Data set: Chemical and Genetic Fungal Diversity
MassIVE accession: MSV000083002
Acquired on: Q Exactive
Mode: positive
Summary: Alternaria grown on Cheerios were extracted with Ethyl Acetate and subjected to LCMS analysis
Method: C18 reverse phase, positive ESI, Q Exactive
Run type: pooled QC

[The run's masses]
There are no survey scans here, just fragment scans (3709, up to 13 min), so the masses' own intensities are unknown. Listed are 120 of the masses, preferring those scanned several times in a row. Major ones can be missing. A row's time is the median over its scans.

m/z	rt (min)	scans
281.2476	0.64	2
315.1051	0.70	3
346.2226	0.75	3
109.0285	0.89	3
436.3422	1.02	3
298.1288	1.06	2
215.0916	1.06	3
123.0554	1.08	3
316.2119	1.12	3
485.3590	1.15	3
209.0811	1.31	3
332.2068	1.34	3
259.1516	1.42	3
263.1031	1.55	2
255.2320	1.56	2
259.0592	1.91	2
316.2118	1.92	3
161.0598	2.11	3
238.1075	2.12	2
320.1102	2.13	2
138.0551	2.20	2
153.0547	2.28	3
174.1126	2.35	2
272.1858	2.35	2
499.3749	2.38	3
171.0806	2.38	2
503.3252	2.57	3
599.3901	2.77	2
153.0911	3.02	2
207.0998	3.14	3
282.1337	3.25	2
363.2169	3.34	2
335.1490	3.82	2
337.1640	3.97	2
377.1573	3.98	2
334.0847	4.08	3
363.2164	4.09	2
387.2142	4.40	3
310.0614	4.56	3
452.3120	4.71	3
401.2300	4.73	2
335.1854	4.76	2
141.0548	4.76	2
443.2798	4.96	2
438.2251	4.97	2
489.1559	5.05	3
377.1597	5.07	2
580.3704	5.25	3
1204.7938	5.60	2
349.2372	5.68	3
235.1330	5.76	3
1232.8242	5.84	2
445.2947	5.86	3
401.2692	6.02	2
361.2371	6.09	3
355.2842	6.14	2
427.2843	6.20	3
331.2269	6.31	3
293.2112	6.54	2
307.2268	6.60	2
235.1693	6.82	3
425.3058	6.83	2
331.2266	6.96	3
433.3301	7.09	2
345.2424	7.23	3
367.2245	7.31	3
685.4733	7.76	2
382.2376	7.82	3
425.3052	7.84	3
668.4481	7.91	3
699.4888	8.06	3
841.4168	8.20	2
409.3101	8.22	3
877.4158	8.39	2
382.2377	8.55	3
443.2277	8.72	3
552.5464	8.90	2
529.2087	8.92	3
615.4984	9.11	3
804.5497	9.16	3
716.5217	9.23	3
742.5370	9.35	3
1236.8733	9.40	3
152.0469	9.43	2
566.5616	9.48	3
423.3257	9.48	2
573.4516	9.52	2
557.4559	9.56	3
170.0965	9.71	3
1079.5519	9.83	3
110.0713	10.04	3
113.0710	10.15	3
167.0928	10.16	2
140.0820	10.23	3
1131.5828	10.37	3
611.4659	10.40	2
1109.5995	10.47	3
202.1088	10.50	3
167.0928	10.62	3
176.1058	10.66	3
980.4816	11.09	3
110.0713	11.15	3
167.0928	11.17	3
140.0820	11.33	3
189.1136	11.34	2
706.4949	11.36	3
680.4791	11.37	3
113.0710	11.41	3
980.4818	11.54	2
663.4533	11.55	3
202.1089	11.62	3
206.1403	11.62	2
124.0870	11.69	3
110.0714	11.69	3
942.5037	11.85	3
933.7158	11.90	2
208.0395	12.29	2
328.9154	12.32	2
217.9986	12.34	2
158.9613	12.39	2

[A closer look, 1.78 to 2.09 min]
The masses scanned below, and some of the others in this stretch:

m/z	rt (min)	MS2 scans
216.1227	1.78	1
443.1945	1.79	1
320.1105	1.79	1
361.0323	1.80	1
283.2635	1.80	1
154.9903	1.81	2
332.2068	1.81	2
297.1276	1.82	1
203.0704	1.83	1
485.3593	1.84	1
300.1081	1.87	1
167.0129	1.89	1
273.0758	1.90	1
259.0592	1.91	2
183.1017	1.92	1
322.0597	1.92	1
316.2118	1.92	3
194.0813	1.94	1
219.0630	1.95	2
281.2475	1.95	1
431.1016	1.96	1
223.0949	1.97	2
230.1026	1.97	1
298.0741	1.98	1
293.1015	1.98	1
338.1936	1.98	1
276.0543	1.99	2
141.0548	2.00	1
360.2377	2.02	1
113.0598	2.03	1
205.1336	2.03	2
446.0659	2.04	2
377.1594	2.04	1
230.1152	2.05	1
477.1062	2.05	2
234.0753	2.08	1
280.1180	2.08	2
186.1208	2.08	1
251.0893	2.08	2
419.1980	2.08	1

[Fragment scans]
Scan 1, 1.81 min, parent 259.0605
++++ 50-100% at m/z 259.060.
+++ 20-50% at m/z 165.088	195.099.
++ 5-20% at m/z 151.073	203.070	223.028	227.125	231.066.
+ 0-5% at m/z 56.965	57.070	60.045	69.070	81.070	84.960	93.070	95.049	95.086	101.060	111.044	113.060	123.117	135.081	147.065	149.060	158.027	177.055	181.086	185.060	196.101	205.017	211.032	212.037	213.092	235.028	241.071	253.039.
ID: Ion formula C14H11O5+; adduct and structure open. A better scan would help confirm this.

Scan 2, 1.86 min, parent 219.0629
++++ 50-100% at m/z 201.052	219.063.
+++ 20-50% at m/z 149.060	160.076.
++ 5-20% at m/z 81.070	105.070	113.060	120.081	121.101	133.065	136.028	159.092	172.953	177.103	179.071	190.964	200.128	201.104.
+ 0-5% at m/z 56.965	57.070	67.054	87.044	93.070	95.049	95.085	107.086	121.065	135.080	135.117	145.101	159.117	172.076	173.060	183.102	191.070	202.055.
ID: Mass differences fit H2O to 201.052. Fragments with one fitting formula: 121.065 C8H9O+, 113.060 C6H9O2+, 105.070 C8H9+, 95.085 C7H11+, 95.049 C6H7O+, 93.070 C7H9+, 87.044 C4H7O2+, 81.070 C6H9+, 67.054 C5H7+, 57.070 C4H9+.

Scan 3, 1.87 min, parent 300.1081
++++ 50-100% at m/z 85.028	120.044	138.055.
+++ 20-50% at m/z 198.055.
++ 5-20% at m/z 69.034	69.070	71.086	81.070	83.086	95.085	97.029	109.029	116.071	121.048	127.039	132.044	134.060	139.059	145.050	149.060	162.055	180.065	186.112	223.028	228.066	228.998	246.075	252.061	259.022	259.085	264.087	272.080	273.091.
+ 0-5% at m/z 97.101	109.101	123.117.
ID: Tentatively O=C(O)c1ccccc1NC1OC(CO)C(O)C(O)C1O or a related isomer (C13H17NO7, [M+H]+). Estimated probability 0.52.
Assigned peaks: 69.034 C4H5O+; 69.070 C5H9+; 71.086 C5H11+; 81.070 C6H9+; 83.086 C6H11+; 85.028 C4H5O2+; 95.085 C7H11+; 97.029 C5H5O2+; 97.101 C7H13+; 109.029 C6H5O2+; 109.101 C8H13+; 116.071 C5H10NO2+; 120.044 C7H6NO+; 123.117 C9H15+; 127.039 C6H7O3+; 132.044 C8H6NO+; 134.060 C8H8NO+; 138.055 C7H8NO2+; 145.050 C6H9O4+; 149.060 C9H9O2+; 162.055 C9H8NO2+; 180.065 C9H10NO3+; 186.112 C9H16NO3+; 198.055 C12H8NO2+; 228.066 C13H10NO3+; 246.075 C13H12NO4+; 264.087 C13H14NO5+
Ranked candidates for C13H17NO7 [M+H]+: O=C(O)c1ccccc1NC1OC(CO)C(O)C(O)C1O 0.35; anthraniloyl-O-glucose, Nc1ccccc1C(=O)OC1OC(CO)C(O)C(O)C1O 0.06; 2-[(3,4,5,6-tetrahydroxy-2-oxohexyl)amino]benzoic acid, O=C(O)c1ccccc1NCC(=O)C(O)C(O)C(O)CO 0.04; other 0.55

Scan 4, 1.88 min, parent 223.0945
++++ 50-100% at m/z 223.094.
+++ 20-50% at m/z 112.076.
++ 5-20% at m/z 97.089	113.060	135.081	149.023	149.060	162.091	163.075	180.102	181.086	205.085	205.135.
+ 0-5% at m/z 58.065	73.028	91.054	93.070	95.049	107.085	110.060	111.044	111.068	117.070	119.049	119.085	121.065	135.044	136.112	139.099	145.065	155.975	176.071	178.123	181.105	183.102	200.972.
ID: Best ion formula, uncertain: C10H16NaO4+. A better scan would help confirm this.

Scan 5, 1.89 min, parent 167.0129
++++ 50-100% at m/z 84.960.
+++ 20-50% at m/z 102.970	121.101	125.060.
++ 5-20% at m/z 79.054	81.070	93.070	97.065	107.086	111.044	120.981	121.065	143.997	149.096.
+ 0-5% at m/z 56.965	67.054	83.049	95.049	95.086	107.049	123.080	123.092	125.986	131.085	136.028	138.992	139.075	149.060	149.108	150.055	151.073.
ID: Reads as calcium adduct ion (CaC5H7N2O2+). A better scan would help confirm this. Estimated probability 0.87.

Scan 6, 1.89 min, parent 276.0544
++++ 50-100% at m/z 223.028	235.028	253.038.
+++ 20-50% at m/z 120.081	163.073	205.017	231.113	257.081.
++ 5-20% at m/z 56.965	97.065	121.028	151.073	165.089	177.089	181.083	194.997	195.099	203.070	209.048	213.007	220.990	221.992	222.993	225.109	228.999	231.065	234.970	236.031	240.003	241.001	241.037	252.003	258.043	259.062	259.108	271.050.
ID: Reads as metal adduct ion. Estimated probability 0.58.

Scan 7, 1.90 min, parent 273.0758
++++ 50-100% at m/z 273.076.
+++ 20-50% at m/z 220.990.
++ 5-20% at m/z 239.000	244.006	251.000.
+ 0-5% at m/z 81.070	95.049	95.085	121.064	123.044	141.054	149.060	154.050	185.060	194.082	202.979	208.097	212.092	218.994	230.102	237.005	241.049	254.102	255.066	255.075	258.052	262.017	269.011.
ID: Ion formula C15H13O5+; adduct and structure open. A better scan would help confirm this.

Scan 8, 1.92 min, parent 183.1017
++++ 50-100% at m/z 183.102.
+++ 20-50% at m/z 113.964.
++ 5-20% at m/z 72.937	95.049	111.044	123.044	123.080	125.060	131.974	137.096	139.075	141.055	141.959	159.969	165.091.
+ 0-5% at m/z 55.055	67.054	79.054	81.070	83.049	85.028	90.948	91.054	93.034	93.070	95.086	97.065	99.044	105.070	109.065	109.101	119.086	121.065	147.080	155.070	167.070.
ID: C10H15O3+; most likely C10H14O3 as [M+H]+. No structure assigned. Estimated probability 0.87.
Assigned peaks: 55.055 C4H7+; 67.054 C5H7+; 79.054 C6H7+; 81.070 C6H9+; 83.049 C5H7O+; 85.028 C4H5O2+; 91.054 C7H7+; 93.034 C6H5O+; 93.070 C7H9+; 95.049 C6H7O+; 95.086 C7H11+; 97.065 C6H9O+; 99.044 C5H7O2+; 109.101 C8H13+; 111.044 C6H7O2+; 119.086 C9H11+; 121.065 C8H9O+; 123.044 C7H7O2+; 123.080 C8H11O+; 125.060 C7H9O2+; 137.096 C9H13O+; 139.075 C8H11O2+; 141.055 C7H9O3+; 147.080 C10H11O+; 155.070 C8H11O3+; 165.091 C10H13O2+; 167.070 C9H11O3+; 183.102 C10H15O3+ precursor

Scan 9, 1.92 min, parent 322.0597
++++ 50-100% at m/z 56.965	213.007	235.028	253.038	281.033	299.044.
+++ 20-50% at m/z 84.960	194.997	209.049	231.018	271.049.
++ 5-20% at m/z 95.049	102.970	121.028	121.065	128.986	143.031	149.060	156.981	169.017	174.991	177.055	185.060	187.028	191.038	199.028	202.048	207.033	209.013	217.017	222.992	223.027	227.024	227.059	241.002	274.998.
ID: Reads as calcium adduct ion (CaC13H16NO6+). Estimated probability 0.72.

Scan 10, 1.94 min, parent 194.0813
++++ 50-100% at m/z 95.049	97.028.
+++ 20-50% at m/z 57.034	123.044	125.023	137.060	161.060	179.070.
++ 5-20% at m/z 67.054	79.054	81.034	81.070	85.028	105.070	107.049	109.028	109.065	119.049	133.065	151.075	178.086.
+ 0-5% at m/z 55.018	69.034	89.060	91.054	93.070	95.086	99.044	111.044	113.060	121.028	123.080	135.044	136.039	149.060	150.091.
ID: Ion formula C10H12NO3+; adduct and structure open. A better scan would help confirm this. Estimated probability 0.94.
Assigned peaks: 57.034 C3H5O+; 67.054 C5H7+; 79.054 C6H7+; 81.034 C5H5O+; 81.070 C6H9+; 85.028 C4H5O2+; 95.049 C6H7O+; 97.028 C5H5O2+; 105.070 C8H9+; 107.049 C7H7O+; 109.028 C6H5O2+; 109.065 C7H9O+; 119.049 C8H7O+; 121.028 C7H5O2+; 123.044 C7H7O2+; 125.023 C6H5O3+; 133.065 C9H9O+; 137.060 C8H9O2+; 151.075 C9H11O2+

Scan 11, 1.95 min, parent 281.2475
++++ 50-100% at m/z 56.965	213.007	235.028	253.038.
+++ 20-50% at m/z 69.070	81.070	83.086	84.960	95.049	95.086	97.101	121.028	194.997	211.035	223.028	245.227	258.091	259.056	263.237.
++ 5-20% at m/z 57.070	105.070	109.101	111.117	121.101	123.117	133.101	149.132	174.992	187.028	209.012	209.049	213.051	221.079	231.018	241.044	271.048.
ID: Ion formula C18H33O2+; adduct and structure open. A better scan would help confirm this. Much of the strong signal is not assigned to this ion.

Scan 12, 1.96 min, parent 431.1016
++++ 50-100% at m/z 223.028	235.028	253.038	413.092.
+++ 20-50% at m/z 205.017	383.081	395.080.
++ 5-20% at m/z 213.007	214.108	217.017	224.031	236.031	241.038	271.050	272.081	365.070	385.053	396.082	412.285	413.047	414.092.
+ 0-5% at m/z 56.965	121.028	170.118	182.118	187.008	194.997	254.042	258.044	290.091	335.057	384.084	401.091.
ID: Mass differences fit H2O to 413.092, 2 H2O to 395.080. Formula candidates: C19H19N4O6S+, score 0.53. If right, neutral C19H18N4O6S, [M+H]+. If C19H19N4O6S+: assigned ions: 413.092 C19H17N4O5S+, 401.091 C18H17N4O5S+, 395.080 C19H15N4O4S+, 383.081 C18H15N4O4S+, 365.070 C18H13N4O3S+, 253.038 C9H9N4O3S+, 241.038 C8H9N4O3S+, 217.017 C8H9O5S+.

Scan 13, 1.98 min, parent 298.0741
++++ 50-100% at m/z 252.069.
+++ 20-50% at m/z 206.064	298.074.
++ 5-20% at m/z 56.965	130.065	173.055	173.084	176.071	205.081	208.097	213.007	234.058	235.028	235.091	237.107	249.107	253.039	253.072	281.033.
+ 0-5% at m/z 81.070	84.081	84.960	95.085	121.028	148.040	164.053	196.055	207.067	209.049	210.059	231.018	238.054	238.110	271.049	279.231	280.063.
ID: C13H16NO5S+; most likely C13H15NO5S as [M+H]+. No structure assigned. A better scan would help confirm this. Estimated probability 0.84.
Assigned peaks: 121.028 C7H5O2+; 130.065 C9H8N+; 164.053 C9H10NS+; 176.071 C10H10NO2+; 206.064 C11H12NOS+; 208.097 C11H14NO3+; 210.059 C10H12NO2S+; 234.058 C12H12NO2S+; 252.069 C12H14NO3S+; 298.074 C13H16NO5S+ precursor

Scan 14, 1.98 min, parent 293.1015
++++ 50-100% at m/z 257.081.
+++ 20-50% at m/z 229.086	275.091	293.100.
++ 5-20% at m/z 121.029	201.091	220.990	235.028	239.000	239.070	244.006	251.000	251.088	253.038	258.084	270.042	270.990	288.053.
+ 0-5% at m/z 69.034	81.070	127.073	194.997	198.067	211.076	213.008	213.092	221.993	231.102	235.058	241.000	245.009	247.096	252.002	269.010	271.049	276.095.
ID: Tentatively Altenuene, COc1cc(O)c2c(c1)C1=CC(O)C(O)CC1(C)OC2=O (C15H16O6, [M+H]+). A better scan would help confirm this. Estimated probability 0.56.
Assigned peaks: 121.029 C7H5O2+; 201.091 C13H13O2+; 211.076 C14H11O2+; 213.092 C14H13O2+; 229.086 C14H13O3+; 231.102 C14H15O3+; 239.070 C15H11O3+; 257.081 C15H13O4+; 275.091 C15H15O5+; 293.100 C15H17O6+ precursor
Ranked candidates for C15H16O6 [M+H]+: Altenuene, COc1cc(O)c2c(c1)C1=CC(O)C(O)CC1(C)OC2=O 0.56; other 0.44

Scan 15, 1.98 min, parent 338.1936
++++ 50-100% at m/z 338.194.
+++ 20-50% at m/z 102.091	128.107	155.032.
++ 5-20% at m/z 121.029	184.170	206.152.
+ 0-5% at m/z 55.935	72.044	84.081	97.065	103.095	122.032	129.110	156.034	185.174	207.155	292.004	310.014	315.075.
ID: Best ion formula, uncertain: C16H29NNaO5+. Estimated probability 0.64.
Assigned peaks: 102.091 C5H12NO+; 121.029 C7H5O2+; 128.107 C7H14NO+; 155.032 C5H8NaO4+; 184.170 C11H22NO+; 206.152 C11H21NNaO+; 338.194 C16H29NNaO5+ precursor
Ranked candidates for C16H29NO5 [M+Na]+: COC(=O)CCC(=O)OC1CC(C)(C)N(CCO)C(C)(C)C1 (in silico) 0.12; other 0.88

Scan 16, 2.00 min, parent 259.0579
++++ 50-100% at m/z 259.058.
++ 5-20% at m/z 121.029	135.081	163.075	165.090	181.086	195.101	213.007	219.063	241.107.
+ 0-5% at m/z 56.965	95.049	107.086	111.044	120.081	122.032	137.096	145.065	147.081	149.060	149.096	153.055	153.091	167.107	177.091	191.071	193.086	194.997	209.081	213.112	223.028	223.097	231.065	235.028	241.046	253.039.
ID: Fragments with one fitting formula: 153.055 C8H9O3+, 135.081 C9H11O+, 111.044 C6H7O2+, 107.086 C8H11+, 95.049 C6H7O+.

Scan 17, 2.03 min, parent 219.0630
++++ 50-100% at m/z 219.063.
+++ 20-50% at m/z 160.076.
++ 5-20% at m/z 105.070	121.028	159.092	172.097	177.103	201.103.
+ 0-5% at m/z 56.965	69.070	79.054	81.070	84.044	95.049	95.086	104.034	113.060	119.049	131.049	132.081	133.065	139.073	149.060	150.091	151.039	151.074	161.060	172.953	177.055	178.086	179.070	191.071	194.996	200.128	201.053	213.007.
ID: Best ion formula, uncertain: C10H12NaO4+.

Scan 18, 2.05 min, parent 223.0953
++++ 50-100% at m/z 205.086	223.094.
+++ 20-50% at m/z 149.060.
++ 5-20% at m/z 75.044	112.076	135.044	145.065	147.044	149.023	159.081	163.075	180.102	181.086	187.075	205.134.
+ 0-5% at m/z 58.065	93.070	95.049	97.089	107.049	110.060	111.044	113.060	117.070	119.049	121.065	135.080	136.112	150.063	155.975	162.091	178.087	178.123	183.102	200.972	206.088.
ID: Mass differences fit H2O to 205.086, C2H2O to 181.086. Fragments with one fitting formula: 135.080 C9H11O+, 113.060 C6H9O2+, 112.076 C6H10NO+, 75.044 C3H7O2+.

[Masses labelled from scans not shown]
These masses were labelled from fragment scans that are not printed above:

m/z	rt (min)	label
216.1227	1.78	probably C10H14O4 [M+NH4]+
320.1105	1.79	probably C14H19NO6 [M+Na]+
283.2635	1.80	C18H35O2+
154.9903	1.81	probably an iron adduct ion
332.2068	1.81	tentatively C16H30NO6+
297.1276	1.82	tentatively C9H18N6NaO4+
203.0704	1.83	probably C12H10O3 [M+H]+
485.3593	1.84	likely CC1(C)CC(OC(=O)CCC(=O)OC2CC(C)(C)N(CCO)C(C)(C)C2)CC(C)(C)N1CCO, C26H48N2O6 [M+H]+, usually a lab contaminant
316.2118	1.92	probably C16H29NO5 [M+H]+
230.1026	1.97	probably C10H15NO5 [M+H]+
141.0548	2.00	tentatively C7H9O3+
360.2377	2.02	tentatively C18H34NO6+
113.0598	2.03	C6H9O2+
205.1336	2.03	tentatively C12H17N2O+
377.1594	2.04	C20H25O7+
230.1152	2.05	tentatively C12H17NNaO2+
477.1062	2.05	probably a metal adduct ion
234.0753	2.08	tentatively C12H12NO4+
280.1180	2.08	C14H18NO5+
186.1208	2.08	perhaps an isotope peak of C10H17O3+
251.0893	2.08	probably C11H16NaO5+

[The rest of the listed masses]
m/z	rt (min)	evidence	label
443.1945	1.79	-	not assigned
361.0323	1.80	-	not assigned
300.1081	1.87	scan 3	tentatively O=C(O)c1ccccc1NC1OC(CO)C(O)C(O)C1O or an isomer, C13H17NO7 [M+H]+
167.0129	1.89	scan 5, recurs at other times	probably a calcium adduct ion (perhaps background, or a peak's tail)
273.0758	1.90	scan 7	probably C15H13O5+
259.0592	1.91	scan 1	probably C14H11O5+
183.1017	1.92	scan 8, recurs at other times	probably C10H14O3 [M+H]+ (perhaps background, or a peak's tail)
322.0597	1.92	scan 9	probably a calcium adduct ion
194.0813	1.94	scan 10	probably C10H12NO3+
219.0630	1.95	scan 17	tentatively C10H12NaO4+
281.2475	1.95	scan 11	probably C18H33O2+ (the spectrum may be mixed)
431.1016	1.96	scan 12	not assigned
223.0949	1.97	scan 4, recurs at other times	tentatively C10H16NaO4+ (perhaps background, or a peak's tail)
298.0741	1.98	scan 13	probably C13H15NO5S [M+H]+
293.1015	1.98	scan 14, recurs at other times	tentatively Altenuene, C15H16O6 [M+H]+ (perhaps background, or a peak's tail)
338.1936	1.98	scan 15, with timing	probably [M+Na]+ of the molecule that gives 316.2118 (C16H29NO5)
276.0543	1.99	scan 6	probably a metal adduct ion
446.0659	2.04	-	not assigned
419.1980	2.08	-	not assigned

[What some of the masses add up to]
- At 1.92 min, 2 masses probably come from one molecule, C16H29NO5: 316.2118 [M+H]+ and 338.1936 [M+Na]+.